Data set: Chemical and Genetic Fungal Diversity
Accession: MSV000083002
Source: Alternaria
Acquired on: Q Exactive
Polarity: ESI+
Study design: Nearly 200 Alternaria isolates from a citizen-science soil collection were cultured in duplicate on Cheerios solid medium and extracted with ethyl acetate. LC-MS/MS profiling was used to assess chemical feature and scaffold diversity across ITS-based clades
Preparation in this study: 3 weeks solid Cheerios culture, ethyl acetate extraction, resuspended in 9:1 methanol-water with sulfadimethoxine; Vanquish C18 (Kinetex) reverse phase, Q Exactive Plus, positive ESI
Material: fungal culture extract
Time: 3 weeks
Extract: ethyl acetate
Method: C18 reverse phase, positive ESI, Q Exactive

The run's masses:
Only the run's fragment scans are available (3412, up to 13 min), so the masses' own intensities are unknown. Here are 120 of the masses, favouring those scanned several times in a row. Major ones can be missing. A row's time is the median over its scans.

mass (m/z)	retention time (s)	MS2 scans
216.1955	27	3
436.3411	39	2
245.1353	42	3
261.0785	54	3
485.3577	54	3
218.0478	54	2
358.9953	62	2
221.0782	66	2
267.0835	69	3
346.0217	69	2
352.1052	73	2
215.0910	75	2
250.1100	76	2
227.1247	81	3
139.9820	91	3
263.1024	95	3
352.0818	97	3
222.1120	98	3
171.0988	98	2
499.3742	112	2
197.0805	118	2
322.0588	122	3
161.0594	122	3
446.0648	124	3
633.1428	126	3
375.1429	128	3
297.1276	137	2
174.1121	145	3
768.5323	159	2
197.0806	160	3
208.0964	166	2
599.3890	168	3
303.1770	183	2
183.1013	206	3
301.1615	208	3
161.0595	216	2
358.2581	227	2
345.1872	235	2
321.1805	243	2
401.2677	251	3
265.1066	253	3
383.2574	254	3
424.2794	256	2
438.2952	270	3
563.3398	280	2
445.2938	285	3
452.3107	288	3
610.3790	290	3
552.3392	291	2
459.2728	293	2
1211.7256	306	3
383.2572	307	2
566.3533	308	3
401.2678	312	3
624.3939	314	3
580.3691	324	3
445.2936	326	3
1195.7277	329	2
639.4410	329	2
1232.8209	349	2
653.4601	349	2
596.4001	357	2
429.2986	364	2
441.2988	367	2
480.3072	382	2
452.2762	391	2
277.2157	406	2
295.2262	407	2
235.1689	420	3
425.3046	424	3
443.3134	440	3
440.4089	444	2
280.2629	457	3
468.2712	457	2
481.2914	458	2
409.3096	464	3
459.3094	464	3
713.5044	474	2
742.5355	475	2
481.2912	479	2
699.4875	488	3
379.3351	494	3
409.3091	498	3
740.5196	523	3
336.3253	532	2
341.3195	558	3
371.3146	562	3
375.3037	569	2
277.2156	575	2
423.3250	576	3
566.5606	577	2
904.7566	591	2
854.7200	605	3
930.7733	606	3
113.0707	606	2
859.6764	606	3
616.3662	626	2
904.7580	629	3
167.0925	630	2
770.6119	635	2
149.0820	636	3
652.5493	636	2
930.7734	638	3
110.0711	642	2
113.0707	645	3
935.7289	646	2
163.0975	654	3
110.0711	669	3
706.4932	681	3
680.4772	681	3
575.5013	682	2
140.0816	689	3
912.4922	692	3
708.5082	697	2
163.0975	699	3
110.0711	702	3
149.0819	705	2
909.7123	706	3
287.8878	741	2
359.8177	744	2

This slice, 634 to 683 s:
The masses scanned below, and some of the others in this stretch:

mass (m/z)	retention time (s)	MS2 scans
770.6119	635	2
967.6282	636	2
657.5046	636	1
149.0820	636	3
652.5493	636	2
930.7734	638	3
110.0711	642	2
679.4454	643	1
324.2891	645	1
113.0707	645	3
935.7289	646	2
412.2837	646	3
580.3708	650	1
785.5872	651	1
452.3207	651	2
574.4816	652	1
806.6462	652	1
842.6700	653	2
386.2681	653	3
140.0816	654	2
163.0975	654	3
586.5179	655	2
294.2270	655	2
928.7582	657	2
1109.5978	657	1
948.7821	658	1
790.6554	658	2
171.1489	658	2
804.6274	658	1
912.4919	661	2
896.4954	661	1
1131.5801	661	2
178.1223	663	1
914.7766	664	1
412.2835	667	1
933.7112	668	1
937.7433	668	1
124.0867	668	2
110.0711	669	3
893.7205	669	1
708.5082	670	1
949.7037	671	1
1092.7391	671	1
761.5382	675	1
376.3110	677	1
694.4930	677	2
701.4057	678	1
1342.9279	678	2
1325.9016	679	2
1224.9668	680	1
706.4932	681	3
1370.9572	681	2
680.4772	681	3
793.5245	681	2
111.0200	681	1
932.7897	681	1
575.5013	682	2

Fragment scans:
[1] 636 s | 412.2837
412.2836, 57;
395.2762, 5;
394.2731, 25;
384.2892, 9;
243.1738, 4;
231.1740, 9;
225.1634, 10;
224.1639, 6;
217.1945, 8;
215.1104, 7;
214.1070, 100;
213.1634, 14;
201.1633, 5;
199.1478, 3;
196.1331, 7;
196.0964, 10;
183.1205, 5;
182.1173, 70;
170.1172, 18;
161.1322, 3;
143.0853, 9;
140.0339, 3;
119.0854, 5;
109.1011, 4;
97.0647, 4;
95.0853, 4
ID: Ion formula C26H38NO3+; adduct and structure open. (p = 0.99). Class: Prenol lipids.
Peak formulas, by exact mass: 95.0853 C7H11+; 97.0647 C6H9O+; 109.1011 C8H13+; 119.0854 C9H11+; 143.0853 C11H11+; 170.1172 C9H16NO2+; 182.1173 C10H16NO2+; 196.0964 C10H14NO3+; 196.1331 C11H18NO2+; 201.1633 C15H21+; 213.1634 C16H21+; 217.1945 C16H25+; 224.1639 C13H22NO2+; 225.1634 C17H21+; 231.1740 C16H23O+; 384.2892 C25H38NO2+; 394.2731 C26H36NO2+; 412.2836 C26H38NO3+ (precursor)

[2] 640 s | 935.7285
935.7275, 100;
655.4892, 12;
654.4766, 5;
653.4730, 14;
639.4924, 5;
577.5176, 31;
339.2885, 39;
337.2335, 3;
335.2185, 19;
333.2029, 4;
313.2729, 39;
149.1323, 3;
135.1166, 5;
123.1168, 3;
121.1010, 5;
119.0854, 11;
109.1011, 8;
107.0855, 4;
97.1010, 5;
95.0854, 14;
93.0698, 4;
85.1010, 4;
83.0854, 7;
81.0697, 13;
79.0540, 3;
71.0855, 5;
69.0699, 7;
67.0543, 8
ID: Ion formula probably C57H100NaO8+.
Peak formulas, by exact mass: 67.0543 C5H7+; 69.0699 C5H9+; 71.0855 C5H11+; 79.0540 C6H7+; 81.0697 C6H9+; 83.0854 C6H11+; 85.1010 C6H13+; 93.0698 C7H9+; 95.0854 C7H11+; 97.1010 C7H13+; 107.0855 C8H11+; 109.1011 C8H13+; 119.0854 C9H11+; 121.1010 C9H13+; 123.1168 C9H15+; 135.1166 C10H15+; 149.1323 C11H17+; 313.2729 C19H37O3+; 333.2029 C18H30NaO4+; 335.2185 C18H32NaO4+; 337.2335 C18H34NaO4+; 339.2885 C21H39O3+; 653.4730 C39H66NaO6+; 655.4892 C39H68NaO6+; 935.7275 C57H100NaO8+ (precursor)

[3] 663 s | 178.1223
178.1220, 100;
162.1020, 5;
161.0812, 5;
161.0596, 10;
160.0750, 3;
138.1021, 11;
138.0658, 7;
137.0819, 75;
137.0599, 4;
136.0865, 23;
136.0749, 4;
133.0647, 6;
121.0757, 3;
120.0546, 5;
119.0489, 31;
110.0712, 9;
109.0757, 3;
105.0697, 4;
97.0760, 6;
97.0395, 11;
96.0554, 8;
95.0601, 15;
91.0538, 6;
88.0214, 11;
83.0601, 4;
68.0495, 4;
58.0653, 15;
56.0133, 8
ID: Ion formula C11H16NO+; adduct and structure open.

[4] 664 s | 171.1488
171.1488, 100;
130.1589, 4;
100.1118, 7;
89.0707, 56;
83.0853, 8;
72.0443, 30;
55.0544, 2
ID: [M+H]+ of C9H18N2O; best candidate, uncertain: 3-Cyclohexyl-1,1-dimethylurea, CN(C)C(=O)NC1CCCCC1. (p = 0.53).
Chance of each structure for C9H18N2O [M+H]+: 3-Cyclohexyl-1,1-dimethylurea, CN(C)C(=O)NC1CCCCC1: 0.53; none of these: 0.47
Peak formulas, by exact mass: 72.0443 C3H6NO+; 83.0853 C6H11+; 89.0707 C3H9N2O+; 100.1118 C6H14N+; 171.1488 C9H19N2O+ (precursor)

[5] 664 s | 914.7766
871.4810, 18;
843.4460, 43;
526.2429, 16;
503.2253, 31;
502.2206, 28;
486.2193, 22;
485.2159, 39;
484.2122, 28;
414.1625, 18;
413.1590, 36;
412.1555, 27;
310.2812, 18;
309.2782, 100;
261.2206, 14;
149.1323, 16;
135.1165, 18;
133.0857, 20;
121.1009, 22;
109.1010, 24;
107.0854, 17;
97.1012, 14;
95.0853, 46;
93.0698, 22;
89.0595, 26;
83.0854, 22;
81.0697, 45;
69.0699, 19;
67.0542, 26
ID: Likely formula C57H100O7 ([M+NH4]+, ion C57H104NO7+). (p = 0.90).
Peak formulas, by exact mass: 67.0542 C5H7+; 69.0699 C5H9+; 81.0697 C6H9+; 83.0854 C6H11+; 93.0698 C7H9+; 95.0853 C7H11+; 97.1012 C7H13+; 107.0854 C8H11+; 109.1010 C8H13+; 121.1009 C9H13+; 135.1165 C10H15+; 149.1323 C11H17+; 261.2206 C18H29O+; 309.2782 C20H37O2+

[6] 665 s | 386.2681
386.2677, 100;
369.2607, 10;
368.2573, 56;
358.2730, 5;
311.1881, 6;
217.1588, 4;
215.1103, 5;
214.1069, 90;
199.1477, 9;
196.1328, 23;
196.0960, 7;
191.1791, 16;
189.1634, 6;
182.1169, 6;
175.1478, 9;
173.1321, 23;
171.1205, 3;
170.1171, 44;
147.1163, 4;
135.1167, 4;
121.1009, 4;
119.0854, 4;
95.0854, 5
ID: Likely formula C24H35NO3 ([M+H]+, ion C24H36NO3+). (p = 0.92).
Peak formulas, by exact mass: 95.0854 C7H11+; 119.0854 C9H11+; 121.1009 C9H13+; 147.1163 C11H15+; 170.1171 C9H16NO2+; 173.1321 C13H17+; 175.1478 C13H19+; 182.1169 C10H16NO2+; 189.1634 C14H21+; 191.1791 C14H23+; 196.0960 C10H14NO3+; 196.1328 C11H18NO2+; 199.1477 C15H19+; 217.1588 C15H21O+; 358.2730 C23H36NO2+; 368.2573 C24H34NO2+; 386.2677 C24H36NO3+ (precursor)

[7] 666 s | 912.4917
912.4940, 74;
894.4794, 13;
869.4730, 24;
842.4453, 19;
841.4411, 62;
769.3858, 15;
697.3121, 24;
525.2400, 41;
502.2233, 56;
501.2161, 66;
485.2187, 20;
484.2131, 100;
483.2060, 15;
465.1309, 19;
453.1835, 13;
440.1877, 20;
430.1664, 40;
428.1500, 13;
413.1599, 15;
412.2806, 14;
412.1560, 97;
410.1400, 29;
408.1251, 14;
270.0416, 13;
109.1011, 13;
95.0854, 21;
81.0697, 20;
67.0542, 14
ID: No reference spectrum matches. No confident formula. Neutral losses: H2O to 894.4794. Small ions: 109.1011 C8H13+, 95.0854 C7H11+, 81.0697 C6H9+, 67.0542 C5H7+.

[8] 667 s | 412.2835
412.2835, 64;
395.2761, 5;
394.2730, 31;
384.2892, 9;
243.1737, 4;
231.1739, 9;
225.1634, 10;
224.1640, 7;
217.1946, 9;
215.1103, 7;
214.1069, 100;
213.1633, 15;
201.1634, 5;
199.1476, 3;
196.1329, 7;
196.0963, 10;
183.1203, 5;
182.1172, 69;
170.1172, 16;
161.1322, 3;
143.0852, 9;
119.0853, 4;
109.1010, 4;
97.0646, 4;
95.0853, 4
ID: Ion formula C26H38NO3+; adduct and structure open. (p = 0.99).
Peak formulas, by exact mass: 109.1010 C8H13+; 119.0853 C9H11+; 143.0852 C11H11+; 170.1172 C9H16NO2+; 182.1172 C10H16NO2+; 196.0963 C10H14NO3+; 196.1329 C11H18NO2+; 201.1634 C15H21+; 213.1633 C16H21+; 217.1946 C16H25+; 224.1640 C13H22NO2+; 225.1634 C17H21+; 231.1739 C16H23O+; 384.2892 C25H38NO2+; 394.2730 C26H36NO2+; 412.2835 C26H38NO3+ (precursor)

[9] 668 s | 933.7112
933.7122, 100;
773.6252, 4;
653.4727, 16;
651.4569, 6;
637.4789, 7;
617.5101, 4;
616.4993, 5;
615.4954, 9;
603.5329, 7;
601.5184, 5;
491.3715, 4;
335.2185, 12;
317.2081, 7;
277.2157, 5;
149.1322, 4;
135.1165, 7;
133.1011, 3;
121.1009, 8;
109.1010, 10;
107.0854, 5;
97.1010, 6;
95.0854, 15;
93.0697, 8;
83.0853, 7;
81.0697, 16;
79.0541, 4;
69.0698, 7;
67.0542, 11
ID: Ion formula probably C57H98NaO8+.
Peak formulas, by exact mass: 67.0542 C5H7+; 69.0698 C5H9+; 79.0541 C6H7+; 81.0697 C6H9+; 83.0853 C6H11+; 93.0697 C7H9+; 95.0854 C7H11+; 97.1010 C7H13+; 107.0854 C8H11+; 109.1010 C8H13+; 121.1009 C9H13+; 133.1011 C10H13+; 135.1165 C10H15+; 149.1322 C11H17+; 277.2157 C18H29O2+; 317.2081 C18H30NaO3+; 335.2185 C18H32NaO4+; 601.5184 C39H69O4+; 617.5101 C37H70NaO5+; 637.4789 C39H66NaO5+; 651.4569 C39H64NaO6+; 653.4727 C39H66NaO6+; 933.7122 C57H98NaO8+ (precursor)

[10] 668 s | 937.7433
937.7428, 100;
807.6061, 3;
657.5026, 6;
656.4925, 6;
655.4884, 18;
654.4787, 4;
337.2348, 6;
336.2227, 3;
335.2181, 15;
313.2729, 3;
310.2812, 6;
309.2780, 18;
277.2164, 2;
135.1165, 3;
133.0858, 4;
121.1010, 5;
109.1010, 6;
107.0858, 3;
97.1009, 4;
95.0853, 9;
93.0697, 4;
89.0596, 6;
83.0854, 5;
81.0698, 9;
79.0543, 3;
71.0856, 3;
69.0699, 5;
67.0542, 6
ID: Ion formula probably C57H102NaO8+.
Peak formulas, by exact mass: 67.0542 C5H7+; 69.0699 C5H9+; 71.0856 C5H11+; 79.0543 C6H7+; 81.0698 C6H9+; 83.0854 C6H11+; 93.0697 C7H9+; 95.0853 C7H11+; 97.1009 C7H13+; 107.0858 C8H11+; 109.1010 C8H13+; 121.1010 C9H13+; 135.1165 C10H15+; 277.2164 C18H29O2+; 309.2780 C20H37O2+; 313.2729 C19H37O3+; 335.2181 C18H32NaO4+; 337.2348 C18H34NaO4+; 655.4884 C39H68NaO6+; 937.7428 C57H102NaO8+ (precursor)

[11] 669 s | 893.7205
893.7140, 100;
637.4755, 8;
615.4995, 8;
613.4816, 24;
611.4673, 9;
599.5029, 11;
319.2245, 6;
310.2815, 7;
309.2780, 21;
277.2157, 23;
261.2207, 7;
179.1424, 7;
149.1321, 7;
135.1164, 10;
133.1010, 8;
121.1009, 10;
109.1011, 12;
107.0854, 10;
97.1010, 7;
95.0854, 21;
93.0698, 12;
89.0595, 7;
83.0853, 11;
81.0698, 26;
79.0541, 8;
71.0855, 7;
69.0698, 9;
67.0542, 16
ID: Ion formula probably C55H98NaO7+.
Peak formulas, by exact mass: 67.0542 C5H7+; 69.0698 C5H9+; 71.0855 C5H11+; 79.0541 C6H7+; 81.0698 C6H9+; 83.0853 C6H11+; 93.0698 C7H9+; 95.0854 C7H11+; 97.1010 C7H13+; 107.0854 C8H11+; 109.1011 C8H13+; 121.1009 C9H13+; 133.1010 C10H13+; 135.1164 C10H15+; 149.1321 C11H17+; 179.1424 C12H19O+; 261.2207 C18H29O+; 277.2157 C18H29O2+; 309.2780 C20H37O2+; 319.2245 C18H32NaO3+; 599.5029 C39H67O4+; 611.4673 C39H63O5+; 613.4816 C39H65O5+; 893.7140 C55H98NaO7+ (precursor)

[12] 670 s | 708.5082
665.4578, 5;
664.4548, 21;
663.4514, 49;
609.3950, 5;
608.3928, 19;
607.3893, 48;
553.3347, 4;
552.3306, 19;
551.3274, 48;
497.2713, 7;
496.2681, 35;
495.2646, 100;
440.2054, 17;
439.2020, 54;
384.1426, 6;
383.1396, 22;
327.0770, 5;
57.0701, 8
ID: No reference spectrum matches. Ranked ion formulas (unconfirmed): C46H66N3O3+, score 0.11. Neutral losses: C2H7N to 663.4514. Small ions: 57.0701 C4H9+.

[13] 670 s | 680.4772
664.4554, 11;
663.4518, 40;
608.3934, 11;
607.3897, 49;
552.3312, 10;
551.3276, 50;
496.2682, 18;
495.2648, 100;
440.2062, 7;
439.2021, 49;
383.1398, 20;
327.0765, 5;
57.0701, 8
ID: [M+NH4]+ of C42H63O4P, probably Tris(2,4-di-tert-butylphenyl)phosphate, CC(C)(C)c1ccc(OP(=O)(Oc2ccc(C(C)(C)C)cc2C(C)(C)C)Oc2ccc(C(C)(C)C)cc2C(C)(C)C)c(C(C)(C)C)c1. (p = 0.86). Class: Organic phosphoric acids and derivatives.
Chance of each structure for C42H63O4P [M+NH4]+: Tris(2,4-di-tert-butylphenyl)phosphate, CC(C)(C)c1ccc(OP(=O)(Oc2ccc(C(C)(C)C)cc2C(C)(C)C)Oc2ccc(C(C)(C)C)cc2C(C)(C)C)c(C(C)(C)C)c1: 0.86; none of these: 0.14
Peak formulas, by exact mass: 57.0701 C4H9+; 327.0765 C18H16O4P+; 383.1398 C22H24O4P+; 439.2021 C26H32O4P+; 495.2648 C30H40O4P+; 551.3276 C34H48O4P+; 607.3897 C38H56O4P+; 663.4518 C42H64O4P+

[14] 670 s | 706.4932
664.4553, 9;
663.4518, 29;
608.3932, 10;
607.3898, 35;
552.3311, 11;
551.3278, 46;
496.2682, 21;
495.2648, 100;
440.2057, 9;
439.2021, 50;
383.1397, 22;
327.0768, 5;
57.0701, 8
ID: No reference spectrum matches. Ranked ion formulas (unconfirmed): C46H64N3O3+, score 0.25. Small ions: 57.0701 C4H9+.

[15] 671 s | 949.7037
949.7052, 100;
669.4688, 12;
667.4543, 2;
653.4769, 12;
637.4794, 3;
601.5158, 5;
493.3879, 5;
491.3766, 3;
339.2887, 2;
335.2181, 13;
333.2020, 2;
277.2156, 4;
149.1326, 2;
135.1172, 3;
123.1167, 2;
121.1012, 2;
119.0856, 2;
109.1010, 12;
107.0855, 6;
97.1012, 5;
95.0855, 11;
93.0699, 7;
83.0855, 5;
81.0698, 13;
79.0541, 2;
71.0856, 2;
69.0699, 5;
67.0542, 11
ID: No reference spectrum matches. No confident formula. Small ions: 149.1326 C11H17+, 135.1172 C10H15+, 123.1167 C9H15+, 121.1012 C9H13+, 119.0856 C9H11+, 109.1010 C8H13+, 107.0855 C8H11+, 97.1012 C7H13+, 95.0855 C7H11+, 93.0699 C7H9+, 83.0855 C6H11+, 81.0698 C6H9+, 79.0541 C6H7+, 71.0856 C5H11+, 69.0699 C5H9+, 67.0542 C5H7+.

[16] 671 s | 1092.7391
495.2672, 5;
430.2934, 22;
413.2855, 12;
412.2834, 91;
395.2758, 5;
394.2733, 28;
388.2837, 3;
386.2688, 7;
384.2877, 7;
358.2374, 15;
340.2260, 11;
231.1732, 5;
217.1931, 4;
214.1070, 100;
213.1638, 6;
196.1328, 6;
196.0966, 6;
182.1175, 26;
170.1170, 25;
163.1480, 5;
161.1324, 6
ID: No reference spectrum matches. No confident formula. Small ions: 170.1170 C9H16NO2+, 161.1324 C12H17+.

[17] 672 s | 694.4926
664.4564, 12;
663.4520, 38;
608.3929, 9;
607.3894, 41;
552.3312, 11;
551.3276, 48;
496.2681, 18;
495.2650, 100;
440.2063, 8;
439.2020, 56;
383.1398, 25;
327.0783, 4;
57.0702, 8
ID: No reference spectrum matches. No confident formula. Neutral losses: CH5N to 663.4520. Small ions: 57.0702 C4H9+.

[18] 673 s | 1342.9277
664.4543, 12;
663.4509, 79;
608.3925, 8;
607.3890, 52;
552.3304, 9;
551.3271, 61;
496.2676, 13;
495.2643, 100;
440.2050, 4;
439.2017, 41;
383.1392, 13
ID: Ion formula probably C84H130NO8P2+. This ion alone may not settle the call. Much of the strong signal is not assigned to this ion.

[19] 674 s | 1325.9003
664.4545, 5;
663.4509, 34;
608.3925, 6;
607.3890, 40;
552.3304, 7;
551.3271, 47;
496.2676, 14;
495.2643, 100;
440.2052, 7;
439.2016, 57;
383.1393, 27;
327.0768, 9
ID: [2M+H]+ of C42H63O4P, probably Tris(2,4-di-tert-butylphenyl)phosphate, CC(C)(C)c1ccc(OP(=O)(Oc2ccc(C(C)(C)C)cc2C(C)(C)C)Oc2ccc(C(C)(C)C)cc2C(C)(C)C)c(C(C)(C)C)c1. This ion alone may not settle the call. (p = 0.74).
Peak formulas, by exact mass: 327.0768 C18H16O4P+; 383.1393 C22H24O4P+

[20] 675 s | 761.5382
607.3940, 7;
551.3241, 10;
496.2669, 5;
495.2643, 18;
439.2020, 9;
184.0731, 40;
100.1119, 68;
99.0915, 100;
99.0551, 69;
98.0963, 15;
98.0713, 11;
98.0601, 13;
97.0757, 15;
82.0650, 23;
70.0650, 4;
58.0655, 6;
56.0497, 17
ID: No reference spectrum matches. No confident formula. Small ions: 100.1119 C6H14N+, 99.0915 C5H11N2+, 99.0551 C4H7N2O+, 98.0963 C6H12N+, 98.0713 C4H8N3+, 98.0601 C5H8NO+, 97.0757 C5H9N2+, 82.0650 C5H8N+, 58.0655 C3H8N+, 56.0497 C3H6N+.

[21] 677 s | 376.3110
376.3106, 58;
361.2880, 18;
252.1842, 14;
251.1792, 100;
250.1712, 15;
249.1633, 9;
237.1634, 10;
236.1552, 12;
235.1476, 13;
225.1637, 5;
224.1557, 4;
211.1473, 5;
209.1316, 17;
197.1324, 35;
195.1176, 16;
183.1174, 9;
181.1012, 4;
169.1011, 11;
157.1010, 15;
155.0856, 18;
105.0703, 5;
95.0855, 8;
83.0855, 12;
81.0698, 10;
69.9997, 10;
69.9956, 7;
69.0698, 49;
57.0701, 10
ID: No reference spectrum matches. No confident formula. Small ions: 169.1011 C13H13+, 157.1010 C12H13+, 155.0856 C12H11+, 95.0855 C7H11+, 83.0855 C6H11+, 81.0698 C6H9+, 69.0698 C5H9+, 57.0701 C4H9+.

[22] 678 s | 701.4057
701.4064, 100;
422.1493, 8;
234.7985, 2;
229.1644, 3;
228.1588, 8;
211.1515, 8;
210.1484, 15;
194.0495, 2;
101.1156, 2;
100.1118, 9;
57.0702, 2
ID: Appears at about the same time as scan 13, and the two masses fit one molecule, C42H63O4P, as [M+NH4]+ there and [M+K]+ here. So this ion is probably C42H63KO4P+.

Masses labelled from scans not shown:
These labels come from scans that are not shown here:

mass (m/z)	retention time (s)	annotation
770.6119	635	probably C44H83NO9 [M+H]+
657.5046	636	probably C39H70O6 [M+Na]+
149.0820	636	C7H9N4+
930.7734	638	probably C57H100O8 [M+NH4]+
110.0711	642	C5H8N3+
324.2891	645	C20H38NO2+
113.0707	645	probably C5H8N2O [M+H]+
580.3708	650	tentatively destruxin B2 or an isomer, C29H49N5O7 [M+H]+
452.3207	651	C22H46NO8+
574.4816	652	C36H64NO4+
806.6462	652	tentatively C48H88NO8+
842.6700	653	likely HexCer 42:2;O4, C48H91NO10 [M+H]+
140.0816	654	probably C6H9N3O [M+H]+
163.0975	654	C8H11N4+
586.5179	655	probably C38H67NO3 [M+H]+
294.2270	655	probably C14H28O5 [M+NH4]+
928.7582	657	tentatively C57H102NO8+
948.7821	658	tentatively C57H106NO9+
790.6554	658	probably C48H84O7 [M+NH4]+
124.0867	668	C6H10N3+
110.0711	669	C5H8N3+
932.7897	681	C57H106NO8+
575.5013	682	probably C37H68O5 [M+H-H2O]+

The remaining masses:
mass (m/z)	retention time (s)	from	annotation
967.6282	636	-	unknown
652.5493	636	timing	probably [M+NH4]+ of the molecule that gives 657.5046 (C39H70O6)
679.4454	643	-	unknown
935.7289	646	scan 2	tentatively C57H100NaO8+
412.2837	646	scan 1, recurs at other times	C26H38NO3+ (perhaps background, or a peak's tail)
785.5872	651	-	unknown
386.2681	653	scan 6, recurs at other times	probably C24H35NO3 [M+H]+ (perhaps background, or a peak's tail)
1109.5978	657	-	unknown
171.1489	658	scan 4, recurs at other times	tentatively 3-Cyclohexyl-1,1-dimethylurea, C9H18N2O [M+H]+ (perhaps background, or a peak's tail)
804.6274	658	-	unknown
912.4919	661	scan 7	unknown
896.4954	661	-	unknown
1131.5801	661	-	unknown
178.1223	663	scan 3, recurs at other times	probably C11H16NO+ (perhaps background, or a peak's tail)
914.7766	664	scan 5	probably C57H100O7 [M+NH4]+
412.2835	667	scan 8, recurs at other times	C26H38NO3+ (perhaps background, or a peak's tail)
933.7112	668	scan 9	tentatively C57H98NaO8+
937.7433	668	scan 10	tentatively C57H102NaO8+
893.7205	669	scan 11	tentatively C55H98NaO7+
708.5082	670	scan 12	unknown
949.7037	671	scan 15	unknown
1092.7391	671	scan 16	unknown
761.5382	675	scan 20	unknown
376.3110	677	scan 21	unknown
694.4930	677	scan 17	unknown
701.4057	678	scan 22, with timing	probably [M+K]+ of the molecule that gives 680.4772 (likely Tris(2,4-di-tert-butylphenyl)phosphate), usually a lab contaminant
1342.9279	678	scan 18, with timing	probably [2M+NH4]+ of the molecule that gives 1325.9016 (likely Tris(2,4-di-tert-butylphenyl)phosphate), usually a lab contaminant
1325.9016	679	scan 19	likely Tris(2,4-di-tert-butylphenyl)phosphate, C42H63O4P [2M+H]+, usually a lab contaminant
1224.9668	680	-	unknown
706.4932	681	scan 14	unknown
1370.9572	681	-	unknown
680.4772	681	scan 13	likely Tris(2,4-di-tert-butylphenyl)phosphate, C42H63O4P [M+NH4]+, usually a lab contaminant
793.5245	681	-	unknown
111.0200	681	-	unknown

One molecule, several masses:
- At 636 s, 2 masses probably come from one molecule, C39H70O6: 657.5046 [M+Na]+ and 652.5493 [M+NH4]+.
- At 679 s, 2 masses probably come from one molecule, likely Tris(2,4-di-tert-butylphenyl)phosphate (C42H63O4P), usually a lab contaminant: 1325.9016 [2M+H]+ and 1342.9279 [2M+NH4]+.
- At 681 s, 2 masses probably come from one molecule, likely Tris(2,4-di-tert-butylphenyl)phosphate (C42H63O4P), usually a lab contaminant: 680.4772 [M+NH4]+ and 701.4057 [M+K]+.